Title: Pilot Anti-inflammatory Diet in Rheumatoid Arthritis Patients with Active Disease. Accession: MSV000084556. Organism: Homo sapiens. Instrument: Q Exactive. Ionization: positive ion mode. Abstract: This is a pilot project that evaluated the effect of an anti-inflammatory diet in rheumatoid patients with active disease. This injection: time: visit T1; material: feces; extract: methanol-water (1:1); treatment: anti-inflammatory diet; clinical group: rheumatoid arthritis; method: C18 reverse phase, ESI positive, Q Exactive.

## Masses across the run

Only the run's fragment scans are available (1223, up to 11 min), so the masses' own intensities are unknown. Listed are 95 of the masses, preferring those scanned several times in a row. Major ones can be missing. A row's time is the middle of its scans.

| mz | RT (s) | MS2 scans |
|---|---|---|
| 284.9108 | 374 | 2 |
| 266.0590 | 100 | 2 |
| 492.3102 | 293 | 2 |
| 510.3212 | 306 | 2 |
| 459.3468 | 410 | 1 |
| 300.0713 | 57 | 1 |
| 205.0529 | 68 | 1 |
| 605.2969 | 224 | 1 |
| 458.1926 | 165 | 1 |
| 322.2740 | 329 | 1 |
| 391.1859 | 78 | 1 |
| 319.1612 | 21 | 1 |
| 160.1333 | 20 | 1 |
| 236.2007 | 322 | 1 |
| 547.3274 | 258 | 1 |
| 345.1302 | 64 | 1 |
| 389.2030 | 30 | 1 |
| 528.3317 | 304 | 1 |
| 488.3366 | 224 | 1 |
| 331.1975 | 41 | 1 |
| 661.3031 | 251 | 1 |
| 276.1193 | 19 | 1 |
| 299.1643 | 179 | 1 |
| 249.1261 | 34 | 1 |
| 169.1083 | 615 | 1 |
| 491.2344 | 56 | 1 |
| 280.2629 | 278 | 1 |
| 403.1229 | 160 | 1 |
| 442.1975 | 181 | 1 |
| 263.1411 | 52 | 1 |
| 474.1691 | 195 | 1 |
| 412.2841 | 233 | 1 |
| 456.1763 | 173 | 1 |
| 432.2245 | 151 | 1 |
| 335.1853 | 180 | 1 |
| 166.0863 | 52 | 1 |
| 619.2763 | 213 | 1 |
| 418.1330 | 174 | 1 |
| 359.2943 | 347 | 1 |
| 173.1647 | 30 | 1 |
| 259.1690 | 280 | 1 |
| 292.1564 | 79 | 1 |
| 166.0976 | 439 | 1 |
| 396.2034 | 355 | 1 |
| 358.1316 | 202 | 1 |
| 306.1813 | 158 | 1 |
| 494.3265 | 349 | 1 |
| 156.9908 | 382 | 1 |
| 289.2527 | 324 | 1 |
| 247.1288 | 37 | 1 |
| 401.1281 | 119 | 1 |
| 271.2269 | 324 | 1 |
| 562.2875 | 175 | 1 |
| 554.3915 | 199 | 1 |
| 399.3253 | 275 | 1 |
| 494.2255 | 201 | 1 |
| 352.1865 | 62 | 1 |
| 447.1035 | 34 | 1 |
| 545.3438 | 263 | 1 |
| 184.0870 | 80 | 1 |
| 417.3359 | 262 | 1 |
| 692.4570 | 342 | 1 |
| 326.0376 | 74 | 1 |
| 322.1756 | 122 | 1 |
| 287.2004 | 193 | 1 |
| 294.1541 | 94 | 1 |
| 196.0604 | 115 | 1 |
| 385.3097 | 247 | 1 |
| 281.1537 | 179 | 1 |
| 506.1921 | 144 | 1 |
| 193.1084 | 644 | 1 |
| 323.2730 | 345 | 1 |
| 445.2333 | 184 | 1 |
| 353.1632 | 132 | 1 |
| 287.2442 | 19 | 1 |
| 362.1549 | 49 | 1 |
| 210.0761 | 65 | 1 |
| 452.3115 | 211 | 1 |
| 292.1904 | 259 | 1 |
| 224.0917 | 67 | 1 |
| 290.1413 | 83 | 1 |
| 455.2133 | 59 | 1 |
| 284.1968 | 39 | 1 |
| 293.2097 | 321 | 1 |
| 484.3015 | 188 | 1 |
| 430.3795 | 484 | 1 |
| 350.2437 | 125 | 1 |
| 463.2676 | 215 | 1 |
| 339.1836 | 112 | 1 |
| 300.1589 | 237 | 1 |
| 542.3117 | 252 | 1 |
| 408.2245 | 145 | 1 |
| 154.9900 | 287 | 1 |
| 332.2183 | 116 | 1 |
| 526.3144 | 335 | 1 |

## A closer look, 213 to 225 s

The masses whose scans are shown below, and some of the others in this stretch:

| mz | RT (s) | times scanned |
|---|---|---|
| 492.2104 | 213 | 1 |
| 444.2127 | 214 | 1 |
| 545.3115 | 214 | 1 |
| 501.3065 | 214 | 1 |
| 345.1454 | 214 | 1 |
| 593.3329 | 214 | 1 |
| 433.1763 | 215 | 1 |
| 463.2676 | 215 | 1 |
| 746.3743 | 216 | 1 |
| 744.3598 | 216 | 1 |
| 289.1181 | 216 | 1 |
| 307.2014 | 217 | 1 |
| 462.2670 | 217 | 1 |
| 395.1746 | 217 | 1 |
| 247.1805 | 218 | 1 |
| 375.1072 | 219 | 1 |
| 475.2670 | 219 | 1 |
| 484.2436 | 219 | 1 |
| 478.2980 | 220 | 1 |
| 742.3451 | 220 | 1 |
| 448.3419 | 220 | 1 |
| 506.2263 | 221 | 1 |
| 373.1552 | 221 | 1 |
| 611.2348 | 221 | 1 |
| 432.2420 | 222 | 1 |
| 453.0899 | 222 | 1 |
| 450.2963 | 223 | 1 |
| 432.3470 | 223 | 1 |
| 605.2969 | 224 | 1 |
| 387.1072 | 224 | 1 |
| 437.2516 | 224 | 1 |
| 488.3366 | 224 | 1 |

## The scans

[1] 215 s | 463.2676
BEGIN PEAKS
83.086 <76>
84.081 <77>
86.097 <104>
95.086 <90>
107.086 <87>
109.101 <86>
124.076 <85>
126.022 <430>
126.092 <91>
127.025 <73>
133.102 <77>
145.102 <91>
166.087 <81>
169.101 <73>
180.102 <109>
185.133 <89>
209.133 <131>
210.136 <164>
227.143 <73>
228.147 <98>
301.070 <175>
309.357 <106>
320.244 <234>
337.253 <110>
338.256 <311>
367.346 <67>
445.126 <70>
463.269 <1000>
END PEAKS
Low-mass fragments fit 166.087 C9H12NO2+, 145.102 C11H13+, 133.102 C10H13+, 126.092 C7H12NO+, 124.076 C7H10NO+, 109.101 C8H13+, 107.086 C8H11+, 95.086 C7H11+, 86.097 C5H12N+, 84.081 C5H10N+, 83.086 C6H11+. Commonly read as 86.097 (leucine or isoleucine immonium), 84.081 (lysine or pipecolate immonium), though other structures fit.

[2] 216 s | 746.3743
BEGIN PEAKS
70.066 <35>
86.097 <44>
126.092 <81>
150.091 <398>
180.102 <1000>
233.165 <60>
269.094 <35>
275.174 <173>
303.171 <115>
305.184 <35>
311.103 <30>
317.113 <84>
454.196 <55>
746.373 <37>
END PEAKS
Low-mass fragments fit 150.091 C9H12NO+, 126.092 C7H12NO+.

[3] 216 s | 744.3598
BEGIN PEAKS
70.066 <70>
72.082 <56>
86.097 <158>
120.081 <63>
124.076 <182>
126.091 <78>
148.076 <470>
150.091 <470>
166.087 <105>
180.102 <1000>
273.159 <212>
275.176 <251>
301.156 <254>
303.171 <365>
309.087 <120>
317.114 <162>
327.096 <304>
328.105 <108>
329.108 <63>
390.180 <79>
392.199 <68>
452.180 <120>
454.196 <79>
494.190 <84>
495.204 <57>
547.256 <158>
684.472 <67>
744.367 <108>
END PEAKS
Low-mass fragments fit 166.087 C9H12NO2+, 150.091 C9H12NO+, 126.091 C7H12NO+, 124.076 C7H10NO+, 120.081 C8H10N+.

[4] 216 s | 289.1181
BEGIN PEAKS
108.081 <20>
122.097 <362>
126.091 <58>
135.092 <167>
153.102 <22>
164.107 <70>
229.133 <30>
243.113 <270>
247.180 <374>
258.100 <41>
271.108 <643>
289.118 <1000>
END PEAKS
Ion formula C15H17N2O4+; adduct and structure open.
Peaks:
122.097 = C8H12N+
126.091 = C7H12NO+
135.092 = C8H11N2+
164.107 = C10H14NO+
243.113 = C14H15N2O2+
271.108 = C15H15N2O3+
289.118 = C15H17N2O4+ (precursor)

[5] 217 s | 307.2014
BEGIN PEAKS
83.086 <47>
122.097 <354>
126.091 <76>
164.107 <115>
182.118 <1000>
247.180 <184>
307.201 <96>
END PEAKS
Ion formula probably C17H27N2O3+.
Peaks:
83.086 = C6H11+
122.097 = C8H12N+
126.091 = C7H12NO+
164.107 = C10H14NO+
182.118 = C10H16NO2+
247.180 = C15H23N2O+
307.201 = C17H27N2O3+ (precursor)

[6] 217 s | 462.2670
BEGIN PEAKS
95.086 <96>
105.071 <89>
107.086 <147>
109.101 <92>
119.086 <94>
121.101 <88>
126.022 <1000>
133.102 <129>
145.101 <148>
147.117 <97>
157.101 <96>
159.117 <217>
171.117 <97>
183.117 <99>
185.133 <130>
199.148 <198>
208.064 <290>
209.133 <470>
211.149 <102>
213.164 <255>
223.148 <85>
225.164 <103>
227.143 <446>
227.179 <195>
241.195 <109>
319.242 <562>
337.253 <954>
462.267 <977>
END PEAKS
Ion formula probably C26H40NO4S+.
Peaks:
95.086 = C7H11+
105.071 = C8H9+
107.086 = C8H11+
109.101 = C8H13+
119.086 = C9H11+
121.101 = C9H13+
126.022 = C2H8NO3S+
133.102 = C10H13+
145.101 = C11H13+
147.117 = C11H15+
157.101 = C12H13+
159.117 = C12H15+
171.117 = C13H15+
183.117 = C14H15+
185.133 = C14H17+
199.148 = C15H19+
208.064 = C7H14NO4S+
209.133 = C16H17+
211.149 = C16H19+
213.164 = C16H21+
223.148 = C17H19+
225.164 = C17H21+
227.143 = C16H19O+
241.195 = C18H25+
319.242 = C24H31+
337.253 = C24H33O+
462.267 = C26H40NO4S+ (precursor)

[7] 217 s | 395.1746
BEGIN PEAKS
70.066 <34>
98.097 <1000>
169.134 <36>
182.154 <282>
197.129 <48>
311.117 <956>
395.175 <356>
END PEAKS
[M+H]+ of C18H26N4O4S, probably CC(C)CC(=O)N1CCCC(COc2cccc3c2C(N)=NS(=O)(=O)N3)C1.
Peaks:
98.097 = C6H12N+
182.154 = C11H20NO+ (*CC1CCCN(C(=O)CC(C)C)C1)
197.129 = C10H17N2O2+
311.117 = C13H19N4O3S+ (*N1CCCC(COc2cccc3c2C(N)=NS(=O)(=O)N3)C1)
395.175 = C18H27N4O4S+ (precursor)
Candidates for C18H26N4O4S [M+H]+, with the chance of each:
CC(C)CC(=O)N1CCCC(COc2cccc3c2C(N)=NS(=O)(=O)N3)C1: 0.73
CCCCC(=O)N1CCCC(COc2cccc3c2C(N)=NS(=O)(=O)N3)C1: 0.03
other: 0.24

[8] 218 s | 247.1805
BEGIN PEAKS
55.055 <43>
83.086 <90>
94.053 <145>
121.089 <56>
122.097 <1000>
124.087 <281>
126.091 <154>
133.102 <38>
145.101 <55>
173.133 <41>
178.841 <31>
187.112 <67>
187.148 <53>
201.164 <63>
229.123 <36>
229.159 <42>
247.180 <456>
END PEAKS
Ion formula C15H23N2O+; adduct and structure open.
Peaks:
55.055 = C4H7+
83.086 = C6H11+
94.053 = C5H6N2+•
122.097 = C8H12N+
126.091 = C7H12NO+
145.101 = C11H13+
173.133 = C13H17+
187.112 = C13H15O+
187.148 = C14H19+
247.180 = C15H23N2O+ (precursor)

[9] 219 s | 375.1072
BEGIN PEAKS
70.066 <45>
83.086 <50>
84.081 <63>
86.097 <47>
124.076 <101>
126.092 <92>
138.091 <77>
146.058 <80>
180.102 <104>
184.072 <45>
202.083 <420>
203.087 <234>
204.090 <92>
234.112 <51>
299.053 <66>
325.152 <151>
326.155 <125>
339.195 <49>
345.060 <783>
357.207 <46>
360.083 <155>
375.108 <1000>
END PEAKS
Likely formula C19H18O8 ([M+H]+, ion C19H19O8+). Likely class: Flavonoids.
Peaks:
83.086 = C6H11+
345.060 = C17H13O8+
360.083 = C18H16O8+•
375.108 = C19H19O8+ (precursor)
Candidates for C19H18O8 [M+H]+, with the chance of each:
Ternatin, COc1cc(-c2oc3c(OC)c(OC)cc(O)c3c(=O)c2OC)ccc1O: 0.15
Calycopterin, COc1c(OC)c(O)c2c(=O)c(OC)c(-c3ccc(O)cc3)oc2c1OC: 0.10
8-Methoxycirsilineol, COc1cc(-c2cc(=O)c3c(O)c(OC)c(OC)c(OC)c3o2)ccc1O: 0.05
COc1c(OC)c(O)c2c(=O)c(OC)c(-c3cccc(O)c3)oc2c1OC: 0.04
Hymenoxin, COc1ccc(-c2cc(=O)c3c(O)c(OC)c(O)c(OC)c3o2)cc1OC: 0.04
other: 0.62

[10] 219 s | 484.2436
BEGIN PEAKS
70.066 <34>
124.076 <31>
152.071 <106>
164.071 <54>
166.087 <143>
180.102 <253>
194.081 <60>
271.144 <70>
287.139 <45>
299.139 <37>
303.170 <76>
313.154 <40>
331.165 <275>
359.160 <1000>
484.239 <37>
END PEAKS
Likely formula C26H33N3O6 ([M+H]+, ion C26H34N3O6+).
Peaks:
152.071 = C8H10NO2+
164.071 = C9H10NO2+
166.087 = C9H12NO2+
180.102 = C10H14NO2+
194.081 = C10H12NO3+
271.144 = C16H19N2O2+
287.139 = C16H19N2O3+
303.170 = C17H23N2O3+
331.165 = C18H23N2O4+
359.160 = C19H23N2O5+
484.239 = C26H34N3O6+ (precursor)

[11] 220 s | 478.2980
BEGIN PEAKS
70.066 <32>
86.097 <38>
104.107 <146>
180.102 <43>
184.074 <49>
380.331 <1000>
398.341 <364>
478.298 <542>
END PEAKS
Ion formula probably C27H44NO4S+.
Peaks:
104.107 = C5H14NO+
180.102 = C10H14NO2+
380.331 = C27H42N+
398.341 = C27H44NO+
478.298 = C27H44NO4S+ (precursor)

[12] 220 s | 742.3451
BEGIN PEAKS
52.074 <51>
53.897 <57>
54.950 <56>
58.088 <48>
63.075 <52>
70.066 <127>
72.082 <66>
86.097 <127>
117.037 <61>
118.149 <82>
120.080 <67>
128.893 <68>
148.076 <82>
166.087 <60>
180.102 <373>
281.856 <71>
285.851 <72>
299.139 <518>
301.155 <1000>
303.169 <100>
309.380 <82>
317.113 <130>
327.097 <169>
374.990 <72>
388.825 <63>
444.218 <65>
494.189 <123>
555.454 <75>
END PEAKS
Low-mass fragments fit 120.080 C8H10N+, 86.097 C5H12N+.

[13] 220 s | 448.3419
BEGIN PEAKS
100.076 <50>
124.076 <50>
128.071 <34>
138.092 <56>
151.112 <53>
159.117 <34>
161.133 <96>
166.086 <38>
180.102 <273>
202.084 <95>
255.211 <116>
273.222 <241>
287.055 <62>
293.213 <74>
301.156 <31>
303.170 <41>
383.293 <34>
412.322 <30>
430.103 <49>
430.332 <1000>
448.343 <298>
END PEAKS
Ion formula C27H46NO4+; adduct and structure open. Likely class: Steroids and steroid derivatives. A better scan would help confirm this.
Peaks:
100.076 = C5H10NO+
124.076 = C7H10NO+
138.092 = C8H12NO+
151.112 = C10H15O+
161.133 = C12H17+
180.102 = C10H14NO2+
255.211 = C19H27+
273.222 = C19H29O+
430.332 = C27H44NO3+
448.343 = C27H46NO4+ (precursor)

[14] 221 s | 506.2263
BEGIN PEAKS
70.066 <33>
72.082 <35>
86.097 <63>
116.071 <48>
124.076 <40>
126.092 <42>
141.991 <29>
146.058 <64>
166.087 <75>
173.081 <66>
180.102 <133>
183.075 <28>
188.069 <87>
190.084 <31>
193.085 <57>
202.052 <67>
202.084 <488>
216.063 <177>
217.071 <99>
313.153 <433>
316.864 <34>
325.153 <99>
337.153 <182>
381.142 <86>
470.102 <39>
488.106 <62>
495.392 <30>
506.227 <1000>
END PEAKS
Appears at about the same time as scan 10, and together they fit one molecule, C26H33N3O6, as [M+H]+ there and [M+Na]+ here. So this ion is probably C26H33N3NaO6+.
Peaks:
70.066 = C4H8N+
72.082 = C4H10N+
86.097 = C5H12N+
116.071 = C5H10NO2+
124.076 = C7H10NO+
126.092 = C7H12NO+
146.058 = C7H9NNaO+
166.087 = C9H12NO2+
173.081 = C8H13O4+
180.102 = C10H14NO2+
188.069 = C9H11NNaO2+
190.084 = C9H13NNaO2+
193.085 = C9H11N3O2+•
202.084 = C10H13NNaO2+
216.063 = C10H11NNaO3+
217.071 = C9H13O6+
313.153 = C16H22N2NaO3+
325.153 = C17H22N2NaO3+
337.153 = C18H22N2NaO3+
381.142 = C19H22N2NaO5+
506.227 = C26H33N3NaO6+ (precursor)

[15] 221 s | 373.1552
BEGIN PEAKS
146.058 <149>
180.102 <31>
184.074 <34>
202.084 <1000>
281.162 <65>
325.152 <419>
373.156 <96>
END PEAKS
Neutral losses: CH4S to 325.152. Formula candidates: C18H26N2NaO3S+, score 0.11.

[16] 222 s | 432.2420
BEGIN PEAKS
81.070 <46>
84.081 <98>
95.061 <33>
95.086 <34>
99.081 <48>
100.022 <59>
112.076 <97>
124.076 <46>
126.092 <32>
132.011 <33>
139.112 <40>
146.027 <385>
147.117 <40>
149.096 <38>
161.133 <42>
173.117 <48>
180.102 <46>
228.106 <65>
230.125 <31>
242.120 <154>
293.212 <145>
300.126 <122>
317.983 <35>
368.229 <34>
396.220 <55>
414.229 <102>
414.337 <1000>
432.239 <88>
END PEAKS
Ion formula probably C21H38NO6S+. A better scan would help confirm this. Some main peaks are unassigned, so the spectrum may be mixed.

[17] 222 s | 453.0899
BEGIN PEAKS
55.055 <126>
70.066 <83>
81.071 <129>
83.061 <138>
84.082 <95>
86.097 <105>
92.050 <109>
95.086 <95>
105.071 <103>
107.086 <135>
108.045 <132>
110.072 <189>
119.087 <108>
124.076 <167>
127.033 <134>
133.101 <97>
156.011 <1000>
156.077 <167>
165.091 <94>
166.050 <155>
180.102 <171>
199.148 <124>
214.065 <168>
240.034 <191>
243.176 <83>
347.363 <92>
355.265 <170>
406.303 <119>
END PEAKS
Low-mass fragments fit 156.077 C6H10N3O2+, 133.101 C10H13+, 124.076 C7H10NO+, 110.072 C5H8N3+, 108.045 C6H6NO+, 107.086 C8H11+, 95.086 C7H11+, 92.050 C6H6N+, 83.061 C4H7N2+, 81.071 C6H9+, 70.066 C4H8N+. Commonly read as 110.072 (histidine immonium), though other structures fit.

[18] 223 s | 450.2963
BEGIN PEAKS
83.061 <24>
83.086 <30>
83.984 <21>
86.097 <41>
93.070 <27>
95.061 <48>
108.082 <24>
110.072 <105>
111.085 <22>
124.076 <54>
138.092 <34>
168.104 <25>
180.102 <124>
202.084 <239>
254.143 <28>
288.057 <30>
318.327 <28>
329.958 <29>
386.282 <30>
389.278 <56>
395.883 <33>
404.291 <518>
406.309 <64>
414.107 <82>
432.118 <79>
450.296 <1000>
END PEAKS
Ion formula probably C24H40N3O5+.
Peaks:
83.061 = C4H7N2+
83.086 = C6H11+
86.097 = C5H12N+
93.070 = C7H9+
95.061 = C5H7N2+
108.082 = C7H10N+
110.072 = C5H8N3+
124.076 = C7H10NO+
138.092 = C8H12NO+
180.102 = C10H14NO2+
386.282 = C23H36N3O2+
404.291 = C23H38N3O3+
450.296 = C24H40N3O5+ (precursor)

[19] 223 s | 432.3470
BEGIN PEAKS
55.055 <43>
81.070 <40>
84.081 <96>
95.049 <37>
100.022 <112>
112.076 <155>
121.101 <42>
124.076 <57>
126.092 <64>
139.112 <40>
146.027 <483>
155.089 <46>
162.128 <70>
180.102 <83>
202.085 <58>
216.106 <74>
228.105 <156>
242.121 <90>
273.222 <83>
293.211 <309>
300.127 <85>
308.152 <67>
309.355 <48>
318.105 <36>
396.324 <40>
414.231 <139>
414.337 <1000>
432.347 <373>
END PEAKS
Likely formula C27H45NO3 ([M+H]+, ion C27H46NO3+).
Peaks:
55.055 = C4H7+
84.081 = C5H10N+
112.076 = C6H10NO+
121.101 = C9H13+
124.076 = C7H10NO+
126.092 = C7H12NO+
162.128 = C11H16N+
180.102 = C10H14NO2+
273.222 = C19H29O+
293.211 = C18H29O3+
414.337 = C27H44NO2+
432.347 = C27H46NO3+ (precursor)
Candidates for C27H45NO3 [M+H]+, with the chance of each:
CC1CNC2C(C)C3C(CC4C5CCC6CC(O)CCC6(C)C5CCC43C)OC2(O)C1: 0.06
Peimine, CC1CCC2N(C1)CC1C3CC4C(CC(O)C5CC(O)CCC54C)C3CCC1C2(C)O: 0.06
other: 0.88

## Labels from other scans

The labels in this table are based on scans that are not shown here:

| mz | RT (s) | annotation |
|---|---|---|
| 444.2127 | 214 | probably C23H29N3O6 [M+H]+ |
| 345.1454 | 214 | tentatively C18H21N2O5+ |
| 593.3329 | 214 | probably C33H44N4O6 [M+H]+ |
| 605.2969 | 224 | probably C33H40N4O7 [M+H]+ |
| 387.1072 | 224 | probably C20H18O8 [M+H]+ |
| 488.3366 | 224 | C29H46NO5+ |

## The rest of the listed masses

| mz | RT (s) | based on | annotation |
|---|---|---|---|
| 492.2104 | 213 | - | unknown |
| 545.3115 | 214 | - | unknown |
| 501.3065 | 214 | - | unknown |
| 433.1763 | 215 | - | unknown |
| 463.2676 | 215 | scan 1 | unknown |
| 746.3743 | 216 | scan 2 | unknown |
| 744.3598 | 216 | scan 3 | unknown |
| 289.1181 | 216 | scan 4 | C15H17N2O4+ |
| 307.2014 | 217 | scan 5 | tentatively C17H27N2O3+ |
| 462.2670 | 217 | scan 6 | tentatively C26H40NO4S+ |
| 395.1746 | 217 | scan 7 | likely CC(C)CC(=O)N1CCCC(COc2cccc3c2C(N)=NS(=O)(=O)N3)C1, C18H26N4O4S [M+H]+ |
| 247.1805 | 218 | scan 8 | C15H23N2O+ |
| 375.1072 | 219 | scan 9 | probably C19H18O8 [M+H]+ |
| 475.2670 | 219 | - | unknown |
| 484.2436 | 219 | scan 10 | probably C26H33N3O6 [M+H]+ |
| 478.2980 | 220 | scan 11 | tentatively C27H44NO4S+ |
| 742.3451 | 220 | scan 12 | unknown |
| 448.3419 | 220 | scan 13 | probably C27H46NO4+ |
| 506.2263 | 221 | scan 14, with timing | probably [M+Na]+ of the molecule that gives 484.2436 (C26H33N3O6) |
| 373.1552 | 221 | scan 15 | unknown |
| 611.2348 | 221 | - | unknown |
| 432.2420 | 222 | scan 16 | tentatively C21H38NO6S+ (the spectrum may be mixed) |
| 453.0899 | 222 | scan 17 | unknown |
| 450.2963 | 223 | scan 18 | tentatively C24H40N3O5+ |
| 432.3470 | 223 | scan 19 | probably C27H45NO3 [M+H]+ |
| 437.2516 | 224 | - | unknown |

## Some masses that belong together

- At 219 s, 2 masses probably come from one molecule, C26H33N3O6: 484.2436 [M+H]+ and 506.2263 [M+Na]+.